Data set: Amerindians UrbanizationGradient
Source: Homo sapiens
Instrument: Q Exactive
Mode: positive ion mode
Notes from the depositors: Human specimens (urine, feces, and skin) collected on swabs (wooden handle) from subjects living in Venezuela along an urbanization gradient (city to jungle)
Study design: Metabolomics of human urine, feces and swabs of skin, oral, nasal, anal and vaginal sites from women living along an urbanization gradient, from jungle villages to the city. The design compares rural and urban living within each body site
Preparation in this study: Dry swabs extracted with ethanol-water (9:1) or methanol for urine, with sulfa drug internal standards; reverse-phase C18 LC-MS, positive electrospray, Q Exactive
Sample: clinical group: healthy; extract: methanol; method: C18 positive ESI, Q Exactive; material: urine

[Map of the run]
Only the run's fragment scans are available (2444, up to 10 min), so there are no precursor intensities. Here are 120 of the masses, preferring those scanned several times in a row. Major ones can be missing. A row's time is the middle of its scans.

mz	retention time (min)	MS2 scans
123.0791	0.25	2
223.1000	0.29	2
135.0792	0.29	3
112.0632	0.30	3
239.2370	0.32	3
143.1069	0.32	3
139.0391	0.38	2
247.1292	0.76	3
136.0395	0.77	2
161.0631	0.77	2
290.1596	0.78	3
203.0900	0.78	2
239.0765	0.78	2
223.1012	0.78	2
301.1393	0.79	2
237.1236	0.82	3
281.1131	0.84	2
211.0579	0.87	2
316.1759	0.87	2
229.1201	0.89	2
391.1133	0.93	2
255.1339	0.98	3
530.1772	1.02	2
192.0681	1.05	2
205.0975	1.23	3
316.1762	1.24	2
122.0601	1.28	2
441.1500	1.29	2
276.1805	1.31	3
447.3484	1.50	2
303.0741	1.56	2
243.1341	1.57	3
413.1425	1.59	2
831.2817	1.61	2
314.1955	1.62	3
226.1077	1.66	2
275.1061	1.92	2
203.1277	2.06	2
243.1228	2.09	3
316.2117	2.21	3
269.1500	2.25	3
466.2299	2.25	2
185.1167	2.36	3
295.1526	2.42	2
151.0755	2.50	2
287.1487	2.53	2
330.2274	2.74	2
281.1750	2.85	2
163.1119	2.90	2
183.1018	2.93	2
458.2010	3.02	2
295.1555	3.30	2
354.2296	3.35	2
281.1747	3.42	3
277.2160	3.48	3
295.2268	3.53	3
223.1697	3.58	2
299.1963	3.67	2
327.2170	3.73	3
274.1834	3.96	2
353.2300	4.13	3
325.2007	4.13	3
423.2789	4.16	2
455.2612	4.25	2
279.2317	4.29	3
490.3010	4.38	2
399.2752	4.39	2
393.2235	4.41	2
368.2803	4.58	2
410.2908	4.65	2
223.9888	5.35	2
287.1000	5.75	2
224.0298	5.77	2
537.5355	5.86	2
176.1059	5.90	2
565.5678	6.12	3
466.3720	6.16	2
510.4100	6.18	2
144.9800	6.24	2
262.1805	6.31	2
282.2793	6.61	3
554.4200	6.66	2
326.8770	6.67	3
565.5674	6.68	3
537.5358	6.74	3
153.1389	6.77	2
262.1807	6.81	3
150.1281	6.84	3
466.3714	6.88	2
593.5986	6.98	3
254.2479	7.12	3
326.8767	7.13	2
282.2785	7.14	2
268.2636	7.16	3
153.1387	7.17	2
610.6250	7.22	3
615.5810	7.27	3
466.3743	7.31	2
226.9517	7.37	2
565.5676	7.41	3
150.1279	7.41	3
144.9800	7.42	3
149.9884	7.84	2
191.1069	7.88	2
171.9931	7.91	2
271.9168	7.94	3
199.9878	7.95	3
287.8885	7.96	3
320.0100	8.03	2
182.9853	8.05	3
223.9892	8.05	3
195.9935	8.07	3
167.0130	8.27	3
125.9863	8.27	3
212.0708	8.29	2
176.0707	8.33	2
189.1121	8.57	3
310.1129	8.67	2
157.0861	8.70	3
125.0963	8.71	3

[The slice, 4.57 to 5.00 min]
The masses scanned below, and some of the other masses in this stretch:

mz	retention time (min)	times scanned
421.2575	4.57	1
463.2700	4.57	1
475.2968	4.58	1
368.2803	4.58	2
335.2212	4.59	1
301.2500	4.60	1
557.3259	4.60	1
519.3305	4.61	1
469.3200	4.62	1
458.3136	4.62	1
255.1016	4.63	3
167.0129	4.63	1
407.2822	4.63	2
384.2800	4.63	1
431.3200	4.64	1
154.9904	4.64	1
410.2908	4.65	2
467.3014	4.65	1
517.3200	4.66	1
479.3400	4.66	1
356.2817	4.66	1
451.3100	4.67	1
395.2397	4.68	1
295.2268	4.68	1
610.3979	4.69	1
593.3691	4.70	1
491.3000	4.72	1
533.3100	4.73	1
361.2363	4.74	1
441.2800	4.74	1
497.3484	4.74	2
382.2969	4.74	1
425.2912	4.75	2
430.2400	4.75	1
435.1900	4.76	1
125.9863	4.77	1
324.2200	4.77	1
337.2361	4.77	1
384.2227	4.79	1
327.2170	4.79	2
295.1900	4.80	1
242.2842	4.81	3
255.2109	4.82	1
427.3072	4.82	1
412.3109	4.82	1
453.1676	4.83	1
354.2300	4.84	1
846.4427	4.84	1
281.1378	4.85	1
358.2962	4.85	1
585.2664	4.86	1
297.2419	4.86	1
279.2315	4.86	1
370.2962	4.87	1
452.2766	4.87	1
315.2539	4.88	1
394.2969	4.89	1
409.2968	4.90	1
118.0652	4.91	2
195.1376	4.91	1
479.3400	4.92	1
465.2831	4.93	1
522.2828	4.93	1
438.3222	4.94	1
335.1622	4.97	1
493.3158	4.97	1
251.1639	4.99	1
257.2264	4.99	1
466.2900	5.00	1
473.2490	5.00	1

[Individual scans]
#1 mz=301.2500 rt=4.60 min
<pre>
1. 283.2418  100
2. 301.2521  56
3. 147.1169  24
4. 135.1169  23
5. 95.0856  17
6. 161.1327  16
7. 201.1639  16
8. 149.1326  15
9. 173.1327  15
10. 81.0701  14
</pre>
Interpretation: Fragments with one fitting formula: 149.1326 C11H17+, 135.1169 C10H15+, 95.0856 C7H11+, 81.0701 C6H9+. No formula scored well. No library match.

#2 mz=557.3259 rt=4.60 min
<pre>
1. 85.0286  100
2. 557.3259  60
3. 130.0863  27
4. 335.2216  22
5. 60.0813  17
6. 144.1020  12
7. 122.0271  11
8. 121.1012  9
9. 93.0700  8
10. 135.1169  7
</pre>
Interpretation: Fragments with one fitting formula: 135.1169 C10H15+, 121.1012 C9H13+, 93.0700 C7H9+, 85.0286 C4H5O2+, 60.0813 C3H10N+. Commonly read as 85.0286 (the acylcarnitine marker), though other structures fit. Candidate ion formulas, none certain: C28H49N2O7S+ 0.10. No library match.

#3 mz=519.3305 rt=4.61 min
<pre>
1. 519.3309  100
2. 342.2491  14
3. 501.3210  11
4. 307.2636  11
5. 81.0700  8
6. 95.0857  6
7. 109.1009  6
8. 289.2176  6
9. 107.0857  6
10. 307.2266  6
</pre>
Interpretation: Tentative composition C28H48NaO7+. A better scan would help confirm this.
Fragment ions: m/z 519.3309 C28H48NaO7+ (precursor); m/z 501.3210 C28H46NaO6+; m/z 307.2636 C20H35O2+; m/z 307.2266 C19H31O3+; m/z 289.2176 C19H29O2+; m/z 109.1009 C8H13+; m/z 107.0857 C8H11+; m/z 95.0857 C7H11+; m/z 81.0700 C6H9+

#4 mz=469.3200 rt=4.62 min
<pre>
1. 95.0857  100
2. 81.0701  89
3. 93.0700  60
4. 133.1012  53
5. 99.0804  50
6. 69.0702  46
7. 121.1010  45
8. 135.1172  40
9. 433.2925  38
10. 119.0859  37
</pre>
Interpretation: Fragments with one fitting formula: 135.1172 C10H15+, 133.1012 C10H13+, 121.1010 C9H13+, 119.0859 C9H11+, 95.0857 C7H11+, 93.0700 C7H9+, 81.0701 C6H9+, 69.0702 C5H9+. No formula scored well. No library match.

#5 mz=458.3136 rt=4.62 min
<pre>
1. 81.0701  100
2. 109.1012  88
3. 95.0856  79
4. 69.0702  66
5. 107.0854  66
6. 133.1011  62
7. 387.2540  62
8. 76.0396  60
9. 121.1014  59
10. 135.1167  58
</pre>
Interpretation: The ion is C24H44NO7+.
Fragment ions: m/z 387.2540 C24H35O4+; m/z 135.1167 C10H15+; m/z 133.1011 C10H13+; m/z 121.1014 C9H13+; m/z 109.1012 C8H13+; m/z 107.0854 C8H11+; m/z 95.0856 C7H11+; m/z 81.0701 C6H9+; m/z 69.0702 C5H9+

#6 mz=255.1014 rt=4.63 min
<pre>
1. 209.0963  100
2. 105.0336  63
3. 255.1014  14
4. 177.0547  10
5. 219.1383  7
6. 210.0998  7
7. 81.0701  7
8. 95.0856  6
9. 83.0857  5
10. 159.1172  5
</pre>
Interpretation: Likely Ketoprofen, CC(C(=O)O)c1cccc(C(=O)c2ccccc2)c1 (C16H14O3, [M+H]+).
Chance of each structure for C16H14O3 [M+H]+: Ketoprofen, CC(C(=O)O)c1cccc(C(=O)c2ccccc2)c1: 0.72; none of these: 0.28
Fragment ions: m/z 255.1014 C16H15O3+ (precursor); m/z 209.0963 C15H13O+; m/z 177.0547 C10H9O3+ (*C(=O)c1cccc(C(C)C(=O)O)c1); m/z 105.0336 C7H5O+ benzoyl; m/z 81.0701 C6H9+

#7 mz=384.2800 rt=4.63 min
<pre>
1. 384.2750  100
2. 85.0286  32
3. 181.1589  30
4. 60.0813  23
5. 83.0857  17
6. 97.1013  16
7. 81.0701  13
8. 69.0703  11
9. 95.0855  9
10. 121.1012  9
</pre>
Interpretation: Fragments with one fitting formula: 121.1012 C9H13+, 97.1013 C7H13+, 95.0855 C7H11+, 85.0286 C4H5O2+, 83.0857 C6H11+, 81.0701 C6H9+, 69.0703 C5H9+, 60.0813 C3H10N+. Commonly read as 85.0286 (the acylcarnitine marker), though other structures fit. No formula scored well. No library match.

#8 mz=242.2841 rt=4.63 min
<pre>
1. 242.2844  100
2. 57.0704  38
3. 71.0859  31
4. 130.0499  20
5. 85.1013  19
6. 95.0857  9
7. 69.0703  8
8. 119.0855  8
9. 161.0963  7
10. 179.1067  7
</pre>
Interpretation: The ion is C16H36N+. A better scan would help confirm this.

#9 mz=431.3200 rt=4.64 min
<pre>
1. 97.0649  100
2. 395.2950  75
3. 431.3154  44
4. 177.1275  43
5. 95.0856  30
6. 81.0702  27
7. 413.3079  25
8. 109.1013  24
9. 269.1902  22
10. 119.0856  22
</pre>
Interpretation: Fragments with one fitting formula: 119.0856 C9H11+, 109.1013 C8H13+, 95.0856 C7H11+, 81.0702 C6H9+. No formula scored well. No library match.

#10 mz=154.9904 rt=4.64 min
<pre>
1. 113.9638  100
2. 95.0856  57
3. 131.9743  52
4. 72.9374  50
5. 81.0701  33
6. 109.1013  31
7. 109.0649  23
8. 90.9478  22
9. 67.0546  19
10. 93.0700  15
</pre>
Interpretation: Reads as iron adduct ion (FeC4H7N2O+).

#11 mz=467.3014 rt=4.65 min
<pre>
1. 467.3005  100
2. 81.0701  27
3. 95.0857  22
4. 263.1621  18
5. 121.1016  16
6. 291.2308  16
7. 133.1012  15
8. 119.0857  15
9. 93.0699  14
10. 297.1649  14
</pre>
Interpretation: Tentative composition C26H43O7+.
Fragment ions: m/z 467.3005 C26H43O7+ (precursor); m/z 291.2308 C19H31O2+; m/z 133.1012 C10H13+; m/z 121.1016 C9H13+; m/z 119.0857 C9H11+; m/z 95.0857 C7H11+; m/z 93.0699 C7H9+; m/z 81.0701 C6H9+

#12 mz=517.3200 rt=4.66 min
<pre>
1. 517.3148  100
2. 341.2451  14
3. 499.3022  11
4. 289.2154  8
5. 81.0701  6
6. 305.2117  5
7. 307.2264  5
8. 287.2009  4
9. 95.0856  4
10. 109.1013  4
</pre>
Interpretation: Fragments with one fitting formula: 109.1013 C8H13+, 95.0856 C7H11+, 81.0701 C6H9+. No formula scored well. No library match.

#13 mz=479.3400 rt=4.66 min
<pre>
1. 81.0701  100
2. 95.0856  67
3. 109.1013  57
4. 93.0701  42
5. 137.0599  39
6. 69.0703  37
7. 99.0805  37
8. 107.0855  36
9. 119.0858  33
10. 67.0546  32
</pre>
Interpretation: Likely formula C28H46O6 ([M+H]+, ion C28H47O6+).
Fragment ions: m/z 137.0599 C8H9O2+; m/z 119.0858 C9H11+; m/z 109.1013 C8H13+; m/z 107.0855 C8H11+; m/z 99.0805 C6H11O+; m/z 95.0856 C7H11+; m/z 93.0701 C7H9+; m/z 81.0701 C6H9+; m/z 69.0703 C5H9+; m/z 67.0546 C5H7+

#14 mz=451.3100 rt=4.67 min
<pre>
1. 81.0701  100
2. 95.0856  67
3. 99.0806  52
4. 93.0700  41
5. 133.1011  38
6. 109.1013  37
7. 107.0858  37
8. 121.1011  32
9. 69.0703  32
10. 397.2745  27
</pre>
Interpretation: Fragments with one fitting formula: 133.1011 C10H13+, 121.1011 C9H13+, 109.1013 C8H13+, 107.0858 C8H11+, 95.0856 C7H11+, 93.0700 C7H9+, 81.0701 C6H9+, 69.0703 C5H9+. No formula scored well. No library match.

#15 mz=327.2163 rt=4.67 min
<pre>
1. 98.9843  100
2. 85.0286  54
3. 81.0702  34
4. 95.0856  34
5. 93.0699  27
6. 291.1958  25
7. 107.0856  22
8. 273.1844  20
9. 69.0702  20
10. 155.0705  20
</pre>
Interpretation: Likely formula C18H30O5 ([M+H]+, ion C18H31O5+).
Fragment ions: m/z 291.1958 C18H27O3+; m/z 273.1844 C18H25O2+; m/z 155.0705 C8H11O3+; m/z 107.0856 C8H11+; m/z 95.0856 C7H11+; m/z 93.0699 C7H9+; m/z 85.0286 C4H5O2+; m/z 81.0702 C6H9+; m/z 69.0702 C5H9+

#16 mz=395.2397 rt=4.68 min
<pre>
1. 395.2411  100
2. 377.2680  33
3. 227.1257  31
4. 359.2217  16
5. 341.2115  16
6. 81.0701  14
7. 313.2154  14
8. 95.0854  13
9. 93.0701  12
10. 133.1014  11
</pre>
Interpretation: Likely formula C20H36O6 ([M+Na]+, ion C20H36NaO6+).
Fragment ions: m/z 395.2411 C20H36NaO6+ (precursor); m/z 227.1257 C10H20NaO4+; m/z 133.1014 C10H13+; m/z 95.0854 C7H11+; m/z 93.0701 C7H9+; m/z 81.0701 C6H9+

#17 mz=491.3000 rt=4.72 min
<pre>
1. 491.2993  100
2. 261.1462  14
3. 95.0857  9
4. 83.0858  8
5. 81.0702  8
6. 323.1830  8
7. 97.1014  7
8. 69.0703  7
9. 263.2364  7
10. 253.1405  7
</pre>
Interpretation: Fragments with one fitting formula: 97.1014 C7H13+, 95.0857 C7H11+, 83.0858 C6H11+, 81.0702 C6H9+, 69.0703 C5H9+. Candidate ion formulas, none certain: C26H44NaO7+ 0.16. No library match.

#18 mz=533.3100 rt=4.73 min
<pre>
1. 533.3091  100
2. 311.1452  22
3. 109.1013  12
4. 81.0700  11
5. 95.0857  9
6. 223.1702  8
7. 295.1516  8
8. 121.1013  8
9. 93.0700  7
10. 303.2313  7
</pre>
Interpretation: Tentative composition C28H46NaO8+.
Fragment ions: m/z 533.3091 C28H46NaO8+ (precursor); m/z 311.1452 C14H24NaO6+; m/z 295.1516 C14H24NaO5+; m/z 223.1702 C14H23O2+; m/z 121.1013 C9H13+; m/z 109.1013 C8H13+; m/z 95.0857 C7H11+; m/z 93.0700 C7H9+; m/z 81.0700 C6H9+

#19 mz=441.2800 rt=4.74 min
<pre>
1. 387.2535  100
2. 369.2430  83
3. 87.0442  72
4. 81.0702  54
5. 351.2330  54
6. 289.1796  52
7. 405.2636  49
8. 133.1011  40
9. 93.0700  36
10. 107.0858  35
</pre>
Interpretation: Fragments with one fitting formula: 133.1011 C10H13+, 107.0858 C8H11+, 93.0700 C7H9+, 87.0442 C4H7O2+, 81.0702 C6H9+. No formula scored well. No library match.

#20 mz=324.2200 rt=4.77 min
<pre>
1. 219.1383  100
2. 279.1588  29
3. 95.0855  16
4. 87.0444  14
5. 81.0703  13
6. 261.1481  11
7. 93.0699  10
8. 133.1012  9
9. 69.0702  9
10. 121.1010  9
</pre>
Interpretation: Fragments with one fitting formula: 133.1012 C10H13+, 121.1010 C9H13+, 95.0855 C7H11+, 93.0699 C7H9+, 87.0444 C4H7O2+, 81.0703 C6H9+, 69.0702 C5H9+. No formula scored well. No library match.

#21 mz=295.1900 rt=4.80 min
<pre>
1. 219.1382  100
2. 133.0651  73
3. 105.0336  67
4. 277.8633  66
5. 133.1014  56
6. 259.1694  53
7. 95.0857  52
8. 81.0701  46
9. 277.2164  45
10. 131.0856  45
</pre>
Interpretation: Likely formula C17H26O4 ([M+H]+, ion C17H27O4+).
Fragment ions: m/z 259.1694 C17H23O2+; m/z 219.1382 C14H19O2+; m/z 133.1014 C10H13+; m/z 133.0651 C9H9O+; m/z 131.0856 C10H11+; m/z 105.0336 C7H5O+; m/z 95.0857 C7H11+; m/z 81.0701 C6H9+

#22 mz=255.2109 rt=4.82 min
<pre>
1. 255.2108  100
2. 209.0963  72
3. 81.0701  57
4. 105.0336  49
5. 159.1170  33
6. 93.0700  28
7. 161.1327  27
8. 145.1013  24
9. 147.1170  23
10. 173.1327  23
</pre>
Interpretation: Tentative composition C19H27+.
Chance of each structure for C19H30O2 [M+H-2H2O]+: CC12C=CCC1C1C(O)CC3CC(O)CCC3(C)C1CC2: 0.08; CC12CCC3C(CCC4CC(O)CCC43C)C1C=CC2O (in silico): 0.03; none of these: 0.89
Fragment ions: m/z 255.2108 C19H27+ (precursor); m/z 173.1327 C13H17+; m/z 161.1327 C12H17+; m/z 159.1170 C12H15+; m/z 147.1170 C11H15+; m/z 145.1013 C11H13+; m/z 93.0700 C7H9+; m/z 81.0701 C6H9+

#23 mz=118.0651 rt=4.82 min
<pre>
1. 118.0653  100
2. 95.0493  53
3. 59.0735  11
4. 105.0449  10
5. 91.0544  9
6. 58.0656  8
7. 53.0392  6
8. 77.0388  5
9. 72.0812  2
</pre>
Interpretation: The ion is C8H8N+.

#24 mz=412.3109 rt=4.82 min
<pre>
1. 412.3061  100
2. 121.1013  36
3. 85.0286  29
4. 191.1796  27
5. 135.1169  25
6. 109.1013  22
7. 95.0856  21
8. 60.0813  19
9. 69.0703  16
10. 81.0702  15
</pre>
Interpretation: Fragments with one fitting formula: 135.1169 C10H15+, 121.1013 C9H13+, 109.1013 C8H13+, 95.0856 C7H11+, 85.0286 C4H5O2+, 81.0702 C6H9+, 69.0703 C5H9+, 60.0813 C3H10N+. Commonly read as 85.0286 (the acylcarnitine marker), though other structures fit. No formula scored well. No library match.

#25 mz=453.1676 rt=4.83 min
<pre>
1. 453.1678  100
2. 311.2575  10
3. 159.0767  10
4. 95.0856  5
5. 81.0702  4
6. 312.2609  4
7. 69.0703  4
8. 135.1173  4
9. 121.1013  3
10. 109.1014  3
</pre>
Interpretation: Fragments with one fitting formula: 159.0767 C6H11N2O3+, 135.1173 C10H15+, 121.1013 C9H13+, 109.1014 C8H13+, 95.0856 C7H11+, 81.0702 C6H9+, 69.0703 C5H9+. No formula scored well. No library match.

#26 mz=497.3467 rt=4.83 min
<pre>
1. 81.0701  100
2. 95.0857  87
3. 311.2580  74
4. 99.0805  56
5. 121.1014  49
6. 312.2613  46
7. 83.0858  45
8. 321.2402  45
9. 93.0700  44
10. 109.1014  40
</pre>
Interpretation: Tentative composition C28H49O7+. This ion alone may not settle the call.
Fragment ions: m/z 311.2580 C19H35O3+; m/z 121.1014 C9H13+; m/z 109.1014 C8H13+; m/z 99.0805 C6H11O+; m/z 95.0857 C7H11+; m/z 93.0700 C7H9+; m/z 83.0858 C6H11+; m/z 81.0701 C6H9+

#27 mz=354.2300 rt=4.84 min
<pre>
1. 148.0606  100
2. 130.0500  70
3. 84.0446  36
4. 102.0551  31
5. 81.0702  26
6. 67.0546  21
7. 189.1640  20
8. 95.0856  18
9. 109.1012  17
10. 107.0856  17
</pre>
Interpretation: Likely formula C19H31NO5 ([M+H]+, ion C19H32NO5+).
Fragment ions: m/z 189.1640 C14H21+; m/z 148.0606 C5H10NO4+; m/z 130.0500 C5H8NO3+; m/z 109.1012 C8H13+; m/z 107.0856 C8H11+; m/z 102.0551 C4H8NO2+; m/z 95.0856 C7H11+; m/z 84.0446 C4H6NO+; m/z 81.0702 C6H9+; m/z 67.0546 C5H7+

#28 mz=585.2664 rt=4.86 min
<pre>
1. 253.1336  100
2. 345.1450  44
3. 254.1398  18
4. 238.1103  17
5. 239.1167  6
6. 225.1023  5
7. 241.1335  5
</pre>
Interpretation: Likely formula C33H36N4O6 ([M+H]+, ion C33H37N4O6+).
Chance of each structure for C33H36N4O6 [M+H]+: C=CC1=C(C)C(=Cc2[nH]c(Cc3[nH]c(C=C4NC(=O)C(C)=C4CCC(=O)O)c(CCC(=O)O)c3C)c(C)c2C=C)NC1=O: 0.14; C=CC1=C(C)C(=O)NC1=Cc1[nH]c(Cc2[nH]c(C=C3NC(=O)C(C)=C3CCC(=O)O)c(CCC(=O)O)c2C)c(C=C)c1C: 0.07; C=C=c1c(C)c(O)[nH]c1=Cc1[nH]c(Cc2[nH]c(C=c3[nH]c(O)c(C)c3=CCC(=O)O)c(CCC(=O)O)c2C)c(C)c1C=C: 0.04; none of these: 0.75
Fragment ions: m/z 345.1450 C18H21N2O5+; m/z 253.1336 C16H17N2O+; m/z 241.1335 C15H17N2O+; m/z 238.1103 C15H14N2O+•; m/z 225.1023 C14H13N2O+

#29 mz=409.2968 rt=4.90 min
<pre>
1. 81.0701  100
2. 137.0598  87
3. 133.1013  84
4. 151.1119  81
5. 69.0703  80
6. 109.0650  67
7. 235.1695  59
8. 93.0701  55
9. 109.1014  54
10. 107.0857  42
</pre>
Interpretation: Tentative composition C24H41O5+.
Fragment ions: m/z 235.1695 C15H23O2+; m/z 151.1119 C10H15O+; m/z 137.0598 C8H9O2+; m/z 133.1013 C10H13+; m/z 109.1014 C8H13+; m/z 109.0650 C7H9O+; m/z 107.0857 C8H11+; m/z 93.0701 C7H9+; m/z 81.0701 C6H9+; m/z 69.0703 C5H9+

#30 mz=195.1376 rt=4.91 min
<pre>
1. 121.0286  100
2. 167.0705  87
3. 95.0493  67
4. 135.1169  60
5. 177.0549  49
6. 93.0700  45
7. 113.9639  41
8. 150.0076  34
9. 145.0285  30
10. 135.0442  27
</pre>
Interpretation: Neutral losses: C2H4O2 to 135.1169. Fragments with one fitting formula: 135.1169 C10H15+, 93.0700 C7H9+. No formula scored well. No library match.

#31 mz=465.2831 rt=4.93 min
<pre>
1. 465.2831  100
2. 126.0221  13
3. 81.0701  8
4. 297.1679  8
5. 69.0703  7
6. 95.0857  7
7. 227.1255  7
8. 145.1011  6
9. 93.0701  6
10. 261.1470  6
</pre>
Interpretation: Fragments with one fitting formula: 145.1011 C11H13+, 95.0857 C7H11+, 93.0701 C7H9+, 81.0701 C6H9+, 69.0703 C5H9+. No formula scored well. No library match.

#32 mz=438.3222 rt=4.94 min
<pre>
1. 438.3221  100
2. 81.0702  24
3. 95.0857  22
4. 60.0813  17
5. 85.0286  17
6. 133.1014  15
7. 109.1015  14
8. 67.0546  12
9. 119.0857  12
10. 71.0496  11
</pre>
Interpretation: Lipid: CAR 18:3;O (C25H43NO5, [M+H]+).
Fragment ions: m/z 438.3221 C25H44NO5+ (precursor); m/z 133.1014 C10H13+; m/z 119.0857 C9H11+; m/z 109.1015 C8H13+; m/z 95.0857 C7H11+; m/z 85.0286 C4H5O2+; m/z 81.0702 C6H9+; m/z 71.0496 C4H7O+; m/z 67.0546 C5H7+; m/z 60.0813 C3H10N+

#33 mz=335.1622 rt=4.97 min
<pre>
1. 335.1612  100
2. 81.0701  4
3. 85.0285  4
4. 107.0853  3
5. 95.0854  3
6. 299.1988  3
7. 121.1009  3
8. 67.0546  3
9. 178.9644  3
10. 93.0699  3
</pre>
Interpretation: The ion is C20H24NaO3+. This ion alone may not settle the call.
Fragment ions: m/z 335.1612 C20H24NaO3+ (precursor); m/z 121.1009 C9H13+; m/z 107.0853 C8H11+; m/z 95.0854 C7H11+; m/z 93.0699 C7H9+; m/z 85.0285 C4H5O2+; m/z 81.0701 C6H9+; m/z 67.0546 C5H7+

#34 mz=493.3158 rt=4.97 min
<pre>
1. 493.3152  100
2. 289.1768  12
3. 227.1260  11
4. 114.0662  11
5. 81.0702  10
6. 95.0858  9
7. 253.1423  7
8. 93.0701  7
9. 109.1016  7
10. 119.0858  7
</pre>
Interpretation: Tentative composition C28H45O7+. This ion alone may not settle the call.
Fragment ions: m/z 493.3152 C28H45O7+ (precursor); m/z 253.1423 C14H21O4+; m/z 119.0858 C9H11+; m/z 109.1016 C8H13+; m/z 95.0858 C7H11+; m/z 93.0701 C7H9+; m/z 81.0702 C6H9+

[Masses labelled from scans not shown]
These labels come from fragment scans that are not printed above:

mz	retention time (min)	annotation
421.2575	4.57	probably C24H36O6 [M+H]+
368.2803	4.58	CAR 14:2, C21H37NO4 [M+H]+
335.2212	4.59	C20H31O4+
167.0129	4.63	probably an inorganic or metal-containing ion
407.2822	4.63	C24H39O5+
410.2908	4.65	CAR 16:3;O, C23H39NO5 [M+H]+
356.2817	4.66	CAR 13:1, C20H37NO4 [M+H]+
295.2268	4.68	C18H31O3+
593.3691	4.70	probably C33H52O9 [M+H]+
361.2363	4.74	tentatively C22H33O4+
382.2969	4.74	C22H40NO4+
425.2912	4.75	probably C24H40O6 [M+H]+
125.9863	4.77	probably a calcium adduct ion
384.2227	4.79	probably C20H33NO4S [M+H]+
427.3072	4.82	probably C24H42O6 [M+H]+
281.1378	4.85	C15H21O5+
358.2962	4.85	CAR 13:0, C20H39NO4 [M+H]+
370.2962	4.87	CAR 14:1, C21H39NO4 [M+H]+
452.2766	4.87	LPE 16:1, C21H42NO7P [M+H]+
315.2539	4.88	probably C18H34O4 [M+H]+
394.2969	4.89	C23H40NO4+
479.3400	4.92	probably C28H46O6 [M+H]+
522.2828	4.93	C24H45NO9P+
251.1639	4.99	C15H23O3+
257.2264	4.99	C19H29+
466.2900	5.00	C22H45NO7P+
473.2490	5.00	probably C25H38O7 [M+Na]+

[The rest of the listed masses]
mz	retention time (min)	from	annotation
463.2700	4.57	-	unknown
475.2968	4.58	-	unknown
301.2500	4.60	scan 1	unknown
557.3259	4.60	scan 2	unknown
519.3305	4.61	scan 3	tentatively C28H48NaO7+
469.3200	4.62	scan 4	unknown
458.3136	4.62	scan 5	C24H44NO7+
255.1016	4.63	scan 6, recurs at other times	likely Ketoprofen, C16H14O3 [M+H]+ (perhaps background, or a peak's tail)
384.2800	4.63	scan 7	unknown
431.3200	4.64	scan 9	unknown
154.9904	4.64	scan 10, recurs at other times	probably an iron adduct ion (perhaps background, or a peak's tail)
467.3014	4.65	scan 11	tentatively C26H43O7+
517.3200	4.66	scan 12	unknown
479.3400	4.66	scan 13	probably C28H46O6 [M+H]+
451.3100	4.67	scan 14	unknown
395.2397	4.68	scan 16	probably C20H36O6 [M+Na]+
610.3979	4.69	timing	probably [M+NH4]+ of the molecule that gives 593.3691 (C33H52O9)
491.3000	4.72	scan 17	unknown
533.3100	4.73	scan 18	tentatively C28H46NaO8+
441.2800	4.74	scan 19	unknown
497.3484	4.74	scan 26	tentatively C28H49O7+
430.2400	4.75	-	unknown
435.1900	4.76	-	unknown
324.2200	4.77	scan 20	unknown
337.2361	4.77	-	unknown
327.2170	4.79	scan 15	probably C18H30O5 [M+H]+
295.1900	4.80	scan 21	probably C17H26O4 [M+H]+
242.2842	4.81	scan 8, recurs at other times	probably C16H36N+ (perhaps background, or a peak's tail)
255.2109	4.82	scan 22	tentatively C19H27+
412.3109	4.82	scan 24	unknown
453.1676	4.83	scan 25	unknown
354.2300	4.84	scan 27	probably C19H31NO5 [M+H]+
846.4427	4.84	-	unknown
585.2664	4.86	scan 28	probably C33H36N4O6 [M+H]+
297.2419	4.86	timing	probably [M+H-H2O]+ of the molecule that gives 315.2539 (C18H34O4)
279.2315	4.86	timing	probably [M+H-2H2O]+ of the molecule that gives 315.2539 (C18H34O4)
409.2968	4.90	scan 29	tentatively C24H41O5+
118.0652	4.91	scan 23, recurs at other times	probably C8H8N+ (perhaps background, or a peak's tail)
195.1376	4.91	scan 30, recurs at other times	unknown (perhaps background, or a peak's tail)
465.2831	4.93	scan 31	unknown
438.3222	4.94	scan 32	CAR 18:3;O, C25H43NO5 [M+H]+
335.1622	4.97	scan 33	probably C20H24NaO3+
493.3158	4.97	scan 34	tentatively C28H45O7+

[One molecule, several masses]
- At 4.70 min, 2 masses probably come from one molecule, C33H52O9: 593.3691 [M+H]+ and 610.3979 [M+NH4]+.
- At 4.88 min, 3 masses probably come from one molecule, C18H34O4: 315.2539 [M+H]+, 297.2419 [M+H-H2O]+ and 279.2315 [M+H-2H2O]+.